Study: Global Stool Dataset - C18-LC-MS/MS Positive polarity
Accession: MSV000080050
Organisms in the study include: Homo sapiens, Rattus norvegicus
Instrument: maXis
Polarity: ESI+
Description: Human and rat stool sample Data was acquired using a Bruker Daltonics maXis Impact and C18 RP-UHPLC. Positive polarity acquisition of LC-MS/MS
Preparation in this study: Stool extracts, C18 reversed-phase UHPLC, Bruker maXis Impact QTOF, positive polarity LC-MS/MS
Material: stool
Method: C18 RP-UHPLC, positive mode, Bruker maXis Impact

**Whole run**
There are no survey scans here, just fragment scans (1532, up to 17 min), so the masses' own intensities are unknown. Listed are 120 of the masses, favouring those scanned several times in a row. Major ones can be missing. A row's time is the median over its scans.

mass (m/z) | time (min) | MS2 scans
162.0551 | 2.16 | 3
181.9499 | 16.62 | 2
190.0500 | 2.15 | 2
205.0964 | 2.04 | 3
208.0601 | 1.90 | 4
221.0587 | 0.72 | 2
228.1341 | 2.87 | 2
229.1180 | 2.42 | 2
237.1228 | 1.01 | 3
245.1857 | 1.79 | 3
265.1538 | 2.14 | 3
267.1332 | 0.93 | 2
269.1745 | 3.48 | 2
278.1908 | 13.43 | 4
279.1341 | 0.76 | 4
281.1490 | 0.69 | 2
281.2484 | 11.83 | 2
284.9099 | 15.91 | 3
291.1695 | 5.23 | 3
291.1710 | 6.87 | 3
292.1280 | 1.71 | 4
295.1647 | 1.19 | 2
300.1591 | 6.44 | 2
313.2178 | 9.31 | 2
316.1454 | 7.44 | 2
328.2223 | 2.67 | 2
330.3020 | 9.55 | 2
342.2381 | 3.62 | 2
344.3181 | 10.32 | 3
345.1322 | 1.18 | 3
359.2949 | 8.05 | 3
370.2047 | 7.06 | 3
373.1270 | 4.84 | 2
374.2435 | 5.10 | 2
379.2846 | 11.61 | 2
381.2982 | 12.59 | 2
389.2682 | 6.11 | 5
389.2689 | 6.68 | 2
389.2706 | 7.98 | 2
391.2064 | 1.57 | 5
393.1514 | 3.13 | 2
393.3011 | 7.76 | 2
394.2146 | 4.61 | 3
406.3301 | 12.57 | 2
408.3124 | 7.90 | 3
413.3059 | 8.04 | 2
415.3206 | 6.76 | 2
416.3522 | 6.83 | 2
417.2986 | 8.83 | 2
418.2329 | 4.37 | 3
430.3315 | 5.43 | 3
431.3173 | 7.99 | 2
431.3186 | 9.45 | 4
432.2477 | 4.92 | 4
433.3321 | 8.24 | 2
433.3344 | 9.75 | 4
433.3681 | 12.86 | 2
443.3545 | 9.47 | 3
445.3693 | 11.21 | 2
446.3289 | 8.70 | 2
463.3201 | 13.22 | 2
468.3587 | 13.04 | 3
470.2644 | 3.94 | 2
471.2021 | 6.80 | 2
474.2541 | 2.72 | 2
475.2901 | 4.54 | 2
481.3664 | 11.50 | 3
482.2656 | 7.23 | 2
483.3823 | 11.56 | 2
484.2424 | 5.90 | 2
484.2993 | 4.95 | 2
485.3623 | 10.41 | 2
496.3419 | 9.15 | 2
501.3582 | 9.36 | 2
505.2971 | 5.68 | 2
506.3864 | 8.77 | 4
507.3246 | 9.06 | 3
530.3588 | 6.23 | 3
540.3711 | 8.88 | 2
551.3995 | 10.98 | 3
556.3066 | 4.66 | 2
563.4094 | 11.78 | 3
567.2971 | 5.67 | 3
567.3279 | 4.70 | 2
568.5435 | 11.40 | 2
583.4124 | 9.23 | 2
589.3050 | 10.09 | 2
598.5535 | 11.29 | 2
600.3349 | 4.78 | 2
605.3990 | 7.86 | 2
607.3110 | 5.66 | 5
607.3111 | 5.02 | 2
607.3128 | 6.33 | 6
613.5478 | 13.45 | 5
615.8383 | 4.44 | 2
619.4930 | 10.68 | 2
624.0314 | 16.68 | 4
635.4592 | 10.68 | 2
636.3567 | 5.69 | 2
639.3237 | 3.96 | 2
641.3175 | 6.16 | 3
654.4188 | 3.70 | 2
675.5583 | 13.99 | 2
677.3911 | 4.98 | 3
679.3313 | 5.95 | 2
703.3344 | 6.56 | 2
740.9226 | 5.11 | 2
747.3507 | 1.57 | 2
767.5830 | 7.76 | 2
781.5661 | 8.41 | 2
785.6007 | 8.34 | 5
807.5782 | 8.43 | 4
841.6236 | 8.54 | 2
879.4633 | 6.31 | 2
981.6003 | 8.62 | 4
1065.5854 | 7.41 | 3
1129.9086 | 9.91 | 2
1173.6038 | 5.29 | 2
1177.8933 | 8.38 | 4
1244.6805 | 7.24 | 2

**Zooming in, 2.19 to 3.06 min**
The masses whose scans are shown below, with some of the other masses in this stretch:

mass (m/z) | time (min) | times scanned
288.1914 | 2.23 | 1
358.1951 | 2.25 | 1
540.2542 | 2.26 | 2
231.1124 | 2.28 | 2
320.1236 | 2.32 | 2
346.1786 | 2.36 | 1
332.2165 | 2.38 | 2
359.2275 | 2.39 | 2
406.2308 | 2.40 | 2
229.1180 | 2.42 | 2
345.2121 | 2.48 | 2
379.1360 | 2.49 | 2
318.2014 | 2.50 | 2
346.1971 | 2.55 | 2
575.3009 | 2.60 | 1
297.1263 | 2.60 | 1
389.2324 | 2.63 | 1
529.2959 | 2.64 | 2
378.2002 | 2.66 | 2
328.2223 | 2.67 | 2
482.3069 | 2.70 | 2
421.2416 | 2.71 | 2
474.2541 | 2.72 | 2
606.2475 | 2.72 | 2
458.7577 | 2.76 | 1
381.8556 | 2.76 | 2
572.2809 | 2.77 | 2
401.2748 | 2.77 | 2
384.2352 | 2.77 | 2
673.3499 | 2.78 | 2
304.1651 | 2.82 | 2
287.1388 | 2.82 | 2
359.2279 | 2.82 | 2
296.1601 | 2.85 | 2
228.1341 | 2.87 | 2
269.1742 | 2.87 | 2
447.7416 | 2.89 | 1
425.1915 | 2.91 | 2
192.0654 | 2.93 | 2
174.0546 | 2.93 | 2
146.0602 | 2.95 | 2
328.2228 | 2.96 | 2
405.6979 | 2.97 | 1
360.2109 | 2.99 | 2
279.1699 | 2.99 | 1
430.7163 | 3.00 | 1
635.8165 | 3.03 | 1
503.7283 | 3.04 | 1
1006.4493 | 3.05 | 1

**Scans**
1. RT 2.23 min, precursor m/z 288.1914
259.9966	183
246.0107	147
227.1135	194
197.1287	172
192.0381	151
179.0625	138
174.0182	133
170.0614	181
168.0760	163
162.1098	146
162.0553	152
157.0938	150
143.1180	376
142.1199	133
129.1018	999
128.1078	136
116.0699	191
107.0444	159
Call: Ion C13H26N3O4+, likely [M+H]+ of C13H25N3O4; structure open. This scan alone may not settle the call. Estimated probability 0.75.
Peak formulas, by exact mass: m/z 107.0444 C2H7N2O3+; m/z 116.0699 C5H10NO2+; m/z 128.1078 C7H14NO+; m/z 129.1018 C6H13N2O+; m/z 143.1180 C7H15N2O+; m/z 197.1287 C10H17N2O2+ (C3H9NO2 lost)

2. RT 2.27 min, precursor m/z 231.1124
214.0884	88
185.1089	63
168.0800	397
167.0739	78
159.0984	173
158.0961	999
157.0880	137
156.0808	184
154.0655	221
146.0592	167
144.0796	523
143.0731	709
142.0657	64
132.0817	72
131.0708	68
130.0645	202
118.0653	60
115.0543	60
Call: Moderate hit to Tetrahydroharman-3-carboxylic acid, CC1NC(C(=O)O)Cc2c1[nH]c1ccccc21; C13H14N2O2 as [M+H]+. The formula is firmer than the structure.
Peak formulas, by exact mass: m/z 118.0653 C8H8N+; m/z 130.0645 C9H8N+; m/z 142.0657 C10H8N+ (C3H7NO2 lost); m/z 144.0796 C10H10N+ (C3H5NO2 lost); m/z 146.0592 C9H8NO+ (C4H7NO lost); m/z 154.0655 C11H8N+ (C2H7NO2 lost); m/z 156.0808 C11H10N+ (C2H5NO2 lost); m/z 158.0961 C11H12N+ (C2H3NO2 lost); m/z 168.0800 C12H10N+ (CH5NO2 lost); m/z 214.0884 C13H12NO2+ (NH3 lost)

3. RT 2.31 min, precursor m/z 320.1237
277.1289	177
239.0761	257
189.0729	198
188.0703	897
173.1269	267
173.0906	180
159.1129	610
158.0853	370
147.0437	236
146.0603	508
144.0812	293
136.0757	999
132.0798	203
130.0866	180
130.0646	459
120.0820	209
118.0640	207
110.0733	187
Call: Best ion formula, uncertain: C15H18N3O5+. Estimated probability 0.59.
Peak formulas, by exact mass: m/z 118.0640 C8H8N+; m/z 120.0820 C8H10N+; m/z 130.0646 C9H8N+; m/z 130.0866 C6H12NO2+; m/z 132.0798 C9H10N+; m/z 136.0757 C8H10NO+; m/z 144.0812 C10H10N+; m/z 146.0603 C9H8NO+; m/z 147.0437 C9H7O2+; m/z 173.0906 C7H13N2O3+; m/z 188.0703 C11H10NO2+
Ranked candidates for C15H17N3O5 [M+H]+: aspartyltryptophan, NC(CC(=O)O)C(=O)NC(Cc1c[nH]c2ccccc12)C(=O)O (0.39); not listed (0.61)

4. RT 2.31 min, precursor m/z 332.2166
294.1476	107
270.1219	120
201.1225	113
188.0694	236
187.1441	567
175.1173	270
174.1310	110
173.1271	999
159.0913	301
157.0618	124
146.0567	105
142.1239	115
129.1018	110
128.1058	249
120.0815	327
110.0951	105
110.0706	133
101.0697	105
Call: Ion C15H30N3O5+, likely [M+H]+ of C15H29N3O5; structure open. This scan alone may not settle the call. Estimated probability 0.88.
Peak formulas, by exact mass: m/z 101.0697 C4H9N2O+; m/z 110.0706 C5H8N3+; m/z 110.0951 C7H12N+; m/z 120.0815 C8H10N+; m/z 128.1058 C7H14NO+; m/z 129.1018 C6H13N2O+; m/z 142.1239 C8H16NO+; m/z 146.0567 C4H8N3O3+; m/z 157.0618 C6H9N2O3+; m/z 159.0913 C10H11N2+; m/z 173.1271 C8H17N2O2+; m/z 187.1441 C9H19N2O2+; m/z 201.1225 C9H17N2O3+

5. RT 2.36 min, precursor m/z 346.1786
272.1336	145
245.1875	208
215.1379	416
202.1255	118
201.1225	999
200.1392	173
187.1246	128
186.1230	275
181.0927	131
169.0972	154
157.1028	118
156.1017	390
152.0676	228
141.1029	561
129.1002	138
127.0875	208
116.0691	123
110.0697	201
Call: By mass alone: 116.0691 C5H10NO2+. Formula: undetermined. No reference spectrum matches.

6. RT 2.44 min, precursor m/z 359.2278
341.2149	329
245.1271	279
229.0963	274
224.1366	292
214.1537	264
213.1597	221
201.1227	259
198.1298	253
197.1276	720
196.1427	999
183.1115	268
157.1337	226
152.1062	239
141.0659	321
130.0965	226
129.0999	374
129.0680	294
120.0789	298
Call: Best ion formula, uncertain: C16H31N4O5+. This spectrum alone may not be enough to confirm it. Estimated probability 0.54.
Peak formulas, by exact mass: m/z 129.0680 C10H9+; m/z 130.0965 C5H12N3O+; m/z 141.0659 C6H9N2O2+; m/z 152.1062 C9H14NO+; m/z 157.1337 C8H17N2O+; m/z 183.1115 C9H15N2O2+; m/z 196.1427 C10H18N3O+; m/z 197.1276 C10H17N2O2+; m/z 201.1227 C9H17N2O3+; m/z 213.1597 C11H21N2O2+; m/z 214.1537 C10H20N3O2+; m/z 341.2149 C16H29N4O4+ (H2O lost)

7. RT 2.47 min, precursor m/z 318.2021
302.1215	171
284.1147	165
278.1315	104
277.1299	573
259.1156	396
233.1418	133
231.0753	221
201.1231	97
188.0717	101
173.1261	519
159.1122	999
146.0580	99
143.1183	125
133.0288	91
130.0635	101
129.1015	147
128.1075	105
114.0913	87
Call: Best ion formula, uncertain: C14H28N3O5+. This scan alone may not settle the call.

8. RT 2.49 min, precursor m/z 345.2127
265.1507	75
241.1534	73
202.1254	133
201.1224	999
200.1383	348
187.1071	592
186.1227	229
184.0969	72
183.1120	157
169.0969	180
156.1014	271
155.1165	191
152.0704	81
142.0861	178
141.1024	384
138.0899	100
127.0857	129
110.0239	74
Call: Best ion formula, uncertain: C15H29N4O5+. Estimated probability 0.51.
Peak formulas, by exact mass: m/z 110.0239 C5H4NO2+; m/z 127.0857 C6H11N2O+; m/z 141.1024 C7H13N2O+; m/z 142.0861 C7H12NO2+; m/z 152.0704 C8H10NO2+; m/z 155.1165 C8H15N2O+; m/z 156.1014 C8H14NO2+; m/z 169.0969 C8H13N2O2+; m/z 183.1120 C9H15N2O2+; m/z 184.0969 C9H14NO3+; m/z 186.1227 C8H16N3O2+; m/z 187.1071 C8H15N2O3+; m/z 200.1383 C9H18N3O2+; m/z 201.1224 C9H17N2O3+; m/z 265.1507 C9H21N4O5+ (C6H8 lost)

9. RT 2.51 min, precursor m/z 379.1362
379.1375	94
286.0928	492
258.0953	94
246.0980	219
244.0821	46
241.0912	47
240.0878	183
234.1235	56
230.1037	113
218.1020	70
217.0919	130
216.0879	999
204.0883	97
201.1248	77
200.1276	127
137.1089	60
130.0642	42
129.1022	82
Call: Ion C15H19N6O6+, likely [M+H]+ of C15H18N6O6; structure open. Estimated probability 0.86.
Peak formulas, by exact mass: m/z 129.1022 C6H13N2O+; m/z 130.0642 C9H8N+; m/z 137.1089 C8H13N2+; m/z 234.1235 C12H16N3O2+; m/z 258.0953 C11H16NO6+; m/z 286.0928 C13H12N5O3+ (C2H7NO3 lost); m/z 379.1375 C15H19N6O6+ (precursor)
Ranked candidates for C15H18N6O6 [M+H]+: COC(=O)NC(C(=O)O)C(O)Cc1c(C)nc2n(C)c3nc[nH]c3c(=O)n12 (in silico) (0.22); not listed (0.78)

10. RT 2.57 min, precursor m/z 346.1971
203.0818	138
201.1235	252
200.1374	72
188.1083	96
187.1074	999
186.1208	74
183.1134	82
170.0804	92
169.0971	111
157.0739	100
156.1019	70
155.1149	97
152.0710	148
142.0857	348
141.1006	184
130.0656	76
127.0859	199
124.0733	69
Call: Ion C15H28N3O6+, likely [M+H]+ of C15H27N3O6; structure open. Estimated probability 0.95.
Peak formulas, by exact mass: m/z 127.0859 C6H11N2O+; m/z 130.0656 C9H8N+; m/z 141.1006 C7H13N2O+; m/z 142.0857 C7H12NO2+; m/z 152.0710 C8H10NO2+; m/z 156.1019 C8H14NO2+; m/z 169.0971 C8H13N2O2+; m/z 170.0804 C8H12NO3+; m/z 183.1134 C9H15N2O2+; m/z 187.1074 C8H15N2O3+; m/z 200.1374 C9H18N3O2+; m/z 201.1235 C9H17N2O3+

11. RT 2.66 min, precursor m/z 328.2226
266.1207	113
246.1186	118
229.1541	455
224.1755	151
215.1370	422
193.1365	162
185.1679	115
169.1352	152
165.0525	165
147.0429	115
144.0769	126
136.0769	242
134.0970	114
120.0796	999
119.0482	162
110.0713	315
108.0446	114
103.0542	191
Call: Best ion formula, uncertain: C16H30N3O4+. This scan alone may not settle the call. Estimated probability 0.72.
Peak formulas, by exact mass: m/z 103.0542 C8H7+; m/z 108.0446 C6H6NO+; m/z 110.0713 C5H8N3+; m/z 119.0482 C8H7O+; m/z 120.0796 C8H10N+; m/z 134.0970 C9H12N+; m/z 136.0769 C8H10NO+; m/z 144.0769 C5H10N3O2+; m/z 169.1352 C9H17N2O+; m/z 215.1370 C10H19N2O3+; m/z 224.1755 C12H22N3O+; m/z 229.1541 C11H21N2O3+ (C5H9NO lost)

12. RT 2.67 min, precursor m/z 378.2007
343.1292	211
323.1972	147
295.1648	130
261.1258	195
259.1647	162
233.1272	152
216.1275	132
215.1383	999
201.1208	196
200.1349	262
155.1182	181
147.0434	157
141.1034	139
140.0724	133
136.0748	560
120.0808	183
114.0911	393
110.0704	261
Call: By mass alone: 140.0724 C7H10NO2+. Formula: undetermined. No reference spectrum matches.

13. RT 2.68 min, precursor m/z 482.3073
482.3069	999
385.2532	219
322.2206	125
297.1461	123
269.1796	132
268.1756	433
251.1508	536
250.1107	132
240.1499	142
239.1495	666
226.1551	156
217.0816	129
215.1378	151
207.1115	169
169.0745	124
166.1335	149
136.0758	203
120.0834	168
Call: Formula: undetermined. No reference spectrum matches.

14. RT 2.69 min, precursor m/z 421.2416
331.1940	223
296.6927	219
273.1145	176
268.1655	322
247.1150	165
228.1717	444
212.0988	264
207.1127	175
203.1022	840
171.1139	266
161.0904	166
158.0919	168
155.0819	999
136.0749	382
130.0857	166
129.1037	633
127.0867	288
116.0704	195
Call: By mass alone: 161.0904 C6H13N2O3+, 116.0704 C5H10NO2+. Formula: undetermined. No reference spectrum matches.

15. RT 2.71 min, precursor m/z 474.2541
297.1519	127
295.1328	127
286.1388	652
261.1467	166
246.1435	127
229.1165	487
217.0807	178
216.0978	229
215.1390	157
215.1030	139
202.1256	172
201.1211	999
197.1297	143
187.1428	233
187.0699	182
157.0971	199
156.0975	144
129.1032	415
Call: Ion C20H36N5O8+, likely [M+H]+ of C20H35N5O8; structure open. This scan alone may not settle the call. Estimated probability 0.82.
Peak formulas, by exact mass: m/z 129.1032 C6H13N2O+; m/z 157.0971 C7H13N2O2+; m/z 197.1297 C10H17N2O2+; m/z 215.1030 C9H15N2O4+; m/z 215.1390 C10H19N2O3+; m/z 216.0978 C8H14N3O4+; m/z 217.0807 C8H13N2O5+; m/z 246.1435 C10H20N3O4+

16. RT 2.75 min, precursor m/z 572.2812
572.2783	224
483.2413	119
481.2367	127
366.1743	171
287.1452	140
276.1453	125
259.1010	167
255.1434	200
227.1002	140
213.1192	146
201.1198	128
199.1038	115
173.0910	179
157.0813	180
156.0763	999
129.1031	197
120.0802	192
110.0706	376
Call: Formula: undetermined. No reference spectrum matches.

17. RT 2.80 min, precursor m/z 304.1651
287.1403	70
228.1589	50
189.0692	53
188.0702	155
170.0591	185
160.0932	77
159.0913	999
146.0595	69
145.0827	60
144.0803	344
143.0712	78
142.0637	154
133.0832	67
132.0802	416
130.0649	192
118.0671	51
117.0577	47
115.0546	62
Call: Likely tryptophylvaline, CC(C)C(NC(=O)C(N)Cc1c[nH]c2ccccc12)C(=O)O or a close isomer (C16H21N3O3, [M+H]+). Estimated probability 0.70. Likely class: Carboxylic acids and derivatives.
Peak formulas, by exact mass: m/z 115.0546 C9H7+; m/z 118.0671 C8H8N+; m/z 130.0649 C9H8N+; m/z 132.0802 C9H10N+; m/z 142.0637 C10H8N+; m/z 143.0712 C7H11O3+; m/z 144.0803 C10H10N+; m/z 146.0595 C9H8NO+; m/z 159.0913 C10H11N2+; m/z 170.0591 C11H8NO+; m/z 188.0702 C11H10NO2+; m/z 189.0692 C15H9+; m/z 287.1403 C16H19N2O3+ (NH3 lost)

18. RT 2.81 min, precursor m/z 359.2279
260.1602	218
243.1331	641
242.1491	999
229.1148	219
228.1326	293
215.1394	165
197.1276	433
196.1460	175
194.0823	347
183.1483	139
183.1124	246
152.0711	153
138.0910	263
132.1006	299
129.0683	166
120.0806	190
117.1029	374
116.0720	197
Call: By mass alone: 117.1029 C5H13N2O+, 116.0720 C5H10NO2+. Formula: undetermined. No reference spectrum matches.

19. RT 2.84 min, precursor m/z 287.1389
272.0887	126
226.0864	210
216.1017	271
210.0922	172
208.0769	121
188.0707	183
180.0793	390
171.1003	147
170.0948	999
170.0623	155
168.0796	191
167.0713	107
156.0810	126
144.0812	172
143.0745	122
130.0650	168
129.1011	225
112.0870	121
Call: Elutes with scan 17, and the two masses fit one molecule, C16H21N3O3, as [M+H]+ there and [M+H-NH3]+ here. The ion is then C16H19N2O3+.
Peak formulas, by exact mass: m/z 129.1011 C6H13N2O+; m/z 130.0650 C9H8N+; m/z 144.0812 C10H10N+; m/z 156.0810 C11H10N+; m/z 167.0713 C9H11O3+; m/z 168.0796 C12H10N+; m/z 170.0948 C12H12N+; m/z 180.0793 C13H10N+; m/z 188.0707 C11H10NO2+ (C5H9NO lost); m/z 208.0769 C14H10NO+; m/z 210.0922 C14H12NO+ (C2H7NO2 lost); m/z 216.1017 C13H14NO2+ (C3H5NO lost); m/z 226.0864 C14H12NO2+ (C2H7NO lost)

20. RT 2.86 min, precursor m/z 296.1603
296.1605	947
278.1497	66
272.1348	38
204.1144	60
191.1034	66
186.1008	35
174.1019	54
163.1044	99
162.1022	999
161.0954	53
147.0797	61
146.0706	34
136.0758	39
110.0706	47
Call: Ion C14H22N3O4+, likely [M+H]+ of C14H21N3O4; structure open. Estimated probability 0.76.
Peak formulas, by exact mass: m/z 110.0706 C5H8N3+; m/z 147.0797 C10H11O+; m/z 161.0954 C11H13O+; m/z 162.1022 C9H12N3+; m/z 174.1019 C10H12N3+; m/z 191.1034 C7H15N2O4+; m/z 204.1144 C11H14N3O+ (C3H8O3 lost); m/z 278.1497 C14H20N3O3+ (H2O lost); m/z 296.1605 C14H22N3O4+ (precursor)
Ranked candidates for C14H21N3O4 [M+H]+: Cc1cc2nc(N)n(CC(O)C(O)C(O)CO)c2cc1C (in silico) (0.19); not listed (0.81)

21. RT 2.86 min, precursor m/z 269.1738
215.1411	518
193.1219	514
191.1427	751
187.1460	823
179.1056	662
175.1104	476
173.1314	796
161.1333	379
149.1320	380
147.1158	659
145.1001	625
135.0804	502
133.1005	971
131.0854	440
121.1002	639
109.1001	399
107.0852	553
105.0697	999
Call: Formula only (level 4): C15H24O4, [M+H]+.
Peak formulas, by exact mass: m/z 105.0697 C8H9+; m/z 107.0852 C8H11+; m/z 109.1001 C8H13+; m/z 121.1002 C9H13+; m/z 131.0854 C10H11+; m/z 133.1005 C10H13+; m/z 135.0804 C9H11O+; m/z 145.1001 C11H13+; m/z 147.1158 C11H15+; m/z 149.1320 C11H17+; m/z 161.1333 C12H17+; m/z 173.1314 C13H17+; m/z 175.1104 C12H15O+; m/z 179.1056 C11H15O2+ (C4H10O2 lost); m/z 187.1460 C14H19+; m/z 191.1427 C13H19O+ (C2H6O3 lost); m/z 193.1219 C12H17O2+ (C3H8O2 lost); m/z 215.1411 C15H19O+ (3 H2O lost)

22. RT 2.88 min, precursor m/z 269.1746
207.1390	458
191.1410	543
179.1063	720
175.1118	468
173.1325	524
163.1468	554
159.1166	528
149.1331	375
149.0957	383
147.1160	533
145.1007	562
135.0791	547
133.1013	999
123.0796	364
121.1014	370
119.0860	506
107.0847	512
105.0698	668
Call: The ion is C15H25O4+. Estimated probability 1.00. Likely class: Prenol lipids.
Peak formulas, by exact mass: m/z 105.0698 C8H9+; m/z 107.0847 C8H11+; m/z 119.0860 C9H11+; m/z 121.1014 C9H13+; m/z 123.0796 C8H11O+; m/z 133.1013 C10H13+; m/z 135.0791 C9H11O+; m/z 145.1007 C11H13+; m/z 147.1160 C11H15+; m/z 149.0957 C10H13O+; m/z 149.1331 C11H17+; m/z 159.1166 C12H15+; m/z 163.1468 C12H19+; m/z 173.1325 C13H17+; m/z 175.1118 C12H15O+; m/z 179.1063 C11H15O2+ (C4H10O2 lost); m/z 191.1410 C13H19O+ (C2H6O3 lost); m/z 207.1390 C13H19O2+ (C2H6O2 lost)
Ranked candidates for C15H24O4 [M+H]+: Deoxydihydro-artemisinin, CC1CCC2C(C)C(O)OC3OC4(C)CCC1C32O4 (0.06); CC1CCC2C(C)COC3OC4(C)CCC1C32OO4 (0.04); not listed (0.90)

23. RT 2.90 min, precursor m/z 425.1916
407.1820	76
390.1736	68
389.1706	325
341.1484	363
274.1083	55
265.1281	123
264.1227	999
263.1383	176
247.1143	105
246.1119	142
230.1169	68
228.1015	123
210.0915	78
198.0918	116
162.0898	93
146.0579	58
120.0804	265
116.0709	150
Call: Ion C20H29N2O8+, likely [M+H]+ of C20H28N2O8; structure open. Estimated probability 0.97.
Peak formulas, by exact mass: m/z 116.0709 C5H10NO2+; m/z 120.0804 C8H10N+; m/z 162.0898 C10H12NO+; m/z 198.0918 C13H12NO+; m/z 210.0915 C14H12NO+; m/z 228.1015 C14H14NO2+; m/z 230.1169 C14H16NO2+; m/z 246.1119 C14H16NO3+; m/z 247.1143 C18H15O+; m/z 263.1383 C14H19N2O3+; m/z 264.1227 C14H18NO4+; m/z 274.1083 C15H16NO4+; m/z 341.1484 C19H21N2O4+; m/z 389.1706 C20H25N2O6+ (2 H2O lost); m/z 407.1820 C20H27N2O7+ (H2O lost)
Ranked candidates for C20H28N2O8 [M+H]+: O=C(CNC(Cc1ccccc1)C(=O)N1CCCC1C(=O)O)C(O)C(O)C(O)CO (in silico) (0.19); O=C(O)C1CCCN1C(=O)C(Cc1ccccc1)NCC1(O)OC(CO)C(O)C1O (in silico) (0.04); not listed (0.77)

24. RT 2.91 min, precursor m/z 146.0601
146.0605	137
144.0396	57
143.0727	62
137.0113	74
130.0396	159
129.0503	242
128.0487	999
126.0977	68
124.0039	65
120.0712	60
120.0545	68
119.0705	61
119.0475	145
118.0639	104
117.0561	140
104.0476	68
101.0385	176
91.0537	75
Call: The ion is C9H8NO+. May be an in-source fragment. Estimated probability 1.00.
Peak formulas, by exact mass: m/z 91.0537 C7H7+ (C2HNO lost); m/z 101.0385 C8H5+ (CH3NO lost); m/z 118.0639 C8H8N+ (CO lost); m/z 119.0475 C8H7O+ (HCN lost); m/z 128.0487 C9H6N+ (H2O lost); m/z 146.0605 C9H8NO+ (precursor)

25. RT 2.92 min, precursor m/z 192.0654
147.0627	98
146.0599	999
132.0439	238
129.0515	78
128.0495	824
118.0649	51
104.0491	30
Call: [M+H]+ of (2-oxo-2,3-dihydro-1H-indol-3-yl)acetic acid (C10H9NO3); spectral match. O=C(O)CC1C(O)=Nc2ccccc21. Belongs to Organoheterocyclic compounds / Indoles and derivatives.
Peak formulas, by exact mass: m/z 104.0491 C7H6N+ (C3H4O3 lost); m/z 118.0649 C8H8N+ (C2H2O3 lost); m/z 128.0495 C9H6N+ (CH2O2 + H2O lost); m/z 132.0439 C8H6NO+ from *C1C(O)=Nc2ccccc21; m/z 146.0599 C9H8NO+ (CH2O2 lost)

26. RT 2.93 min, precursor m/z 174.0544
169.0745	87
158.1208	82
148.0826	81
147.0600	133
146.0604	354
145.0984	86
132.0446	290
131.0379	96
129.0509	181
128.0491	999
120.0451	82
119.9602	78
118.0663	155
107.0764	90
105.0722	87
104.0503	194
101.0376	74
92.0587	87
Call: Appears at about the same time as scan 25, and the two masses fit one molecule, C10H9NO3, as [M+H]+ there and [M+H-H2O]+ here. So this ion is probably C10H8NO2+.
Peak formulas, by exact mass: m/z 101.0376 C8H5+ (C2H3NO2 lost); m/z 104.0503 C7H6N+ (C3H2O2 lost); m/z 118.0663 C8H8N+ (C2O2 lost); m/z 120.0451 C7H6NO+ (C3H2O lost); m/z 128.0491 C9H6N+ (CH2O2 lost); m/z 132.0446 C8H6NO+ (C2H2O lost); m/z 146.0604 C9H8NO+ (CO lost)

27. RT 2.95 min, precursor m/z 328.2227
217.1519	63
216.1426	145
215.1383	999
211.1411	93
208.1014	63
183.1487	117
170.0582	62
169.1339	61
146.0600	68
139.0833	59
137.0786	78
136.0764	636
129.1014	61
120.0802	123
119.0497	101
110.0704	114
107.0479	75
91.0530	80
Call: Ion C16H30N3O4+, likely [M+H]+ of C16H29N3O4; structure open. This scan alone may not settle the call. Estimated probability 0.73.
Peak formulas, by exact mass: m/z 91.0530 C7H7+; m/z 110.0704 C5H8N3+; m/z 119.0497 C8H7O+; m/z 120.0802 C8H10N+; m/z 129.1014 C6H13N2O+; m/z 136.0764 C8H10NO+; m/z 146.0600 C9H8NO+; m/z 169.1339 C9H17N2O+; m/z 183.1487 C10H19N2O+; m/z 215.1383 C10H19N2O3+
Ranked candidates for C16H29N3O4 [M+H]+: Ile-Pro-Val, CCC(C)C(N)C(=O)N1CCCC1C(=O)NC(C(=O)O)C(C)C (0.35); Leu-Pro-Val, CC(C)CC(N)C(=O)N1CCCC1C(=O)NC(C(=O)O)C(C)C (0.04); not listed (0.61)

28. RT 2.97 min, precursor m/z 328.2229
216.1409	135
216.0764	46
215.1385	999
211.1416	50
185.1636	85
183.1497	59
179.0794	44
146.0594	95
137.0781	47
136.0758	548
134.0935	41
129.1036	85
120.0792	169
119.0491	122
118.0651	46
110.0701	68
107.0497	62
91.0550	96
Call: Tentatively Ile-Pro-Val, CCC(C)C(N)C(=O)N1CCCC1C(=O)NC(C(=O)O)C(C)C or a related isomer (C16H29N3O4, [M+H]+). Estimated probability 0.51.
Peak formulas, by exact mass: m/z 91.0550 C7H7+; m/z 107.0497 C7H7O+; m/z 110.0701 C5H8N3+; m/z 118.0651 C8H8N+; m/z 119.0491 C8H7O+; m/z 120.0792 C8H10N+; m/z 129.1036 C6H13N2O+; m/z 134.0935 C4H12N3O2+; m/z 136.0758 C8H10NO+; m/z 146.0594 C9H8NO+; m/z 183.1497 C10H19N2O+; m/z 185.1636 C10H21N2O+; m/z 215.1385 C10H19N2O3+
Ranked candidates for C16H29N3O4 [M+H]+: Ile-Pro-Val, CCC(C)C(N)C(=O)N1CCCC1C(=O)NC(C(=O)O)C(C)C (0.30); Leu-Pro-Val, CC(C)CC(N)C(=O)N1CCCC1C(=O)NC(C(=O)O)C(C)C (0.06); Diprotin B, CC(C)CC(NC(=O)C1CCCN1C(=O)C(N)C(C)C)C(=O)O (0.04); not listed (0.60)

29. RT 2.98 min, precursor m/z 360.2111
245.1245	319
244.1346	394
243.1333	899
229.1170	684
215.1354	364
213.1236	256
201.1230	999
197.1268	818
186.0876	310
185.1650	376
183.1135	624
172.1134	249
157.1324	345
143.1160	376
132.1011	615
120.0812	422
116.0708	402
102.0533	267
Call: Best ion formula, uncertain: C16H30N3O6+. This scan alone may not settle the call. Estimated probability 0.82.
Peak formulas, by exact mass: m/z 102.0533 C4H8NO2+; m/z 116.0708 C5H10NO2+; m/z 120.0812 C8H10N+; m/z 132.1011 C6H14NO2+; m/z 157.1324 C8H17N2O+; m/z 172.1134 C12H14N+; m/z 183.1135 C9H15N2O2+; m/z 185.1650 C10H21N2O+; m/z 186.0876 C7H12N3O3+; m/z 197.1268 C10H17N2O2+; m/z 201.1230 C9H17N2O3+; m/z 213.1236 C10H17N2O3+; m/z 229.1170 C10H17N2O4+; m/z 243.1333 C11H19N2O4+

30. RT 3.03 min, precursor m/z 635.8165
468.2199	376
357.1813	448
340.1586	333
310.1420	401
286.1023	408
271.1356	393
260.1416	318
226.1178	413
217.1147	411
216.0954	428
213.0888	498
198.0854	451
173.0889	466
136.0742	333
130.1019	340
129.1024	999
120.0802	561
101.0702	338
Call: By mass alone: 101.0702 C4H9N2O+. Formula: undetermined. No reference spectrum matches.

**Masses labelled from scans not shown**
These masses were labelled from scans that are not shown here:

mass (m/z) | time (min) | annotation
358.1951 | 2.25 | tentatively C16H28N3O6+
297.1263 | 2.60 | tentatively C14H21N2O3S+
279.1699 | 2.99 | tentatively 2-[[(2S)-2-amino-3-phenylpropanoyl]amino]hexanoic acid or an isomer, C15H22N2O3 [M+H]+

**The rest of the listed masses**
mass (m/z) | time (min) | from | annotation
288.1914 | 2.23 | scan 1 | probably C13H25N3O4 [M+H]+
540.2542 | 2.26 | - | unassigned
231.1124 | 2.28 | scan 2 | tentatively Tetrahydroharman-3-carboxylic acid or an isomer, C13H14N2O2 [M+H]+
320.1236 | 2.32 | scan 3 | tentatively C15H18N3O5+
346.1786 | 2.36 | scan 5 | unassigned
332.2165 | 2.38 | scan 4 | probably C15H29N3O5 [M+H]+
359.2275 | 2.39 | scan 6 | tentatively C16H31N4O5+
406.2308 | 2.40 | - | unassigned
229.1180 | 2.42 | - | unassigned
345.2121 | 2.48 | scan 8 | tentatively C15H29N4O5+
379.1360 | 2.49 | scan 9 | probably C15H18N6O6 [M+H]+
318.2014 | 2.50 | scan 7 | tentatively C14H28N3O5+
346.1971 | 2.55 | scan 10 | probably C15H27N3O6 [M+H]+
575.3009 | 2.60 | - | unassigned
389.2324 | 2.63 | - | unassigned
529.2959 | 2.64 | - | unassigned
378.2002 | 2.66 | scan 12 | unassigned
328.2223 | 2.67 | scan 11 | tentatively C16H30N3O4+
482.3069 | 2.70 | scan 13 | unassigned
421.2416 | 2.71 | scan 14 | unassigned
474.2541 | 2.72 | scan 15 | probably C20H35N5O8 [M+H]+
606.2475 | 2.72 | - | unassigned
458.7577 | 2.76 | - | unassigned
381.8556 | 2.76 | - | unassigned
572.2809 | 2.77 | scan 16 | unassigned
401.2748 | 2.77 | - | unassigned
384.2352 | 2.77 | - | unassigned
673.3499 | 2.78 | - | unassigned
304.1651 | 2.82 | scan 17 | likely tryptophylvaline or an isomer, C16H21N3O3 [M+H]+
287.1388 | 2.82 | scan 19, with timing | probably [M+H-NH3]+ of the molecule that gives 304.1651 (likely tryptophylvaline or an isomer)
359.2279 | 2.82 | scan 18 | unassigned
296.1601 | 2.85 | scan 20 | probably C14H21N3O4 [M+H]+
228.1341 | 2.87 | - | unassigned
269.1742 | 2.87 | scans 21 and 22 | probably C15H24O4 [M+H]+
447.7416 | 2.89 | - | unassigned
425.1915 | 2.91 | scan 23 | probably C20H28N2O8 [M+H]+
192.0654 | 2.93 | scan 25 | putatively (2-oxo-2,3-dihydro-1H-indol-3-yl)acetic acid, C10H9NO3 [M+H]+
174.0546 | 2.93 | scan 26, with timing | probably [M+H-H2O]+ of the molecule that gives 192.0654 (putatively (2-oxo-2,3-dihydro-1H-indol-3-yl)acetic acid)
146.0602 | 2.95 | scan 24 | C9H8NO+
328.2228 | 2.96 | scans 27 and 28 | tentatively Ile-Pro-Val or an isomer, C16H29N3O4 [M+H]+
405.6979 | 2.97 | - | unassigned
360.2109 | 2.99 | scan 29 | tentatively C16H30N3O6+
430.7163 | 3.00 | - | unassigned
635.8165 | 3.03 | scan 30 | unassigned
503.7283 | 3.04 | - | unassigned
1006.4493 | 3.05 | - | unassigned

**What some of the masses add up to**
- At 2.82 min, 2 masses probably come from one molecule, likely tryptophylvaline or an isomer (C16H21N3O3): 304.1651 [M+H]+ and 287.1388 [M+H-NH3]+.
- At 2.93 min, 2 masses probably come from one molecule, putatively (2-oxo-2,3-dihydro-1H-indol-3-yl)acetic acid (C10H9NO3): 192.0654 [M+H]+ and 174.0546 [M+H-H2O]+.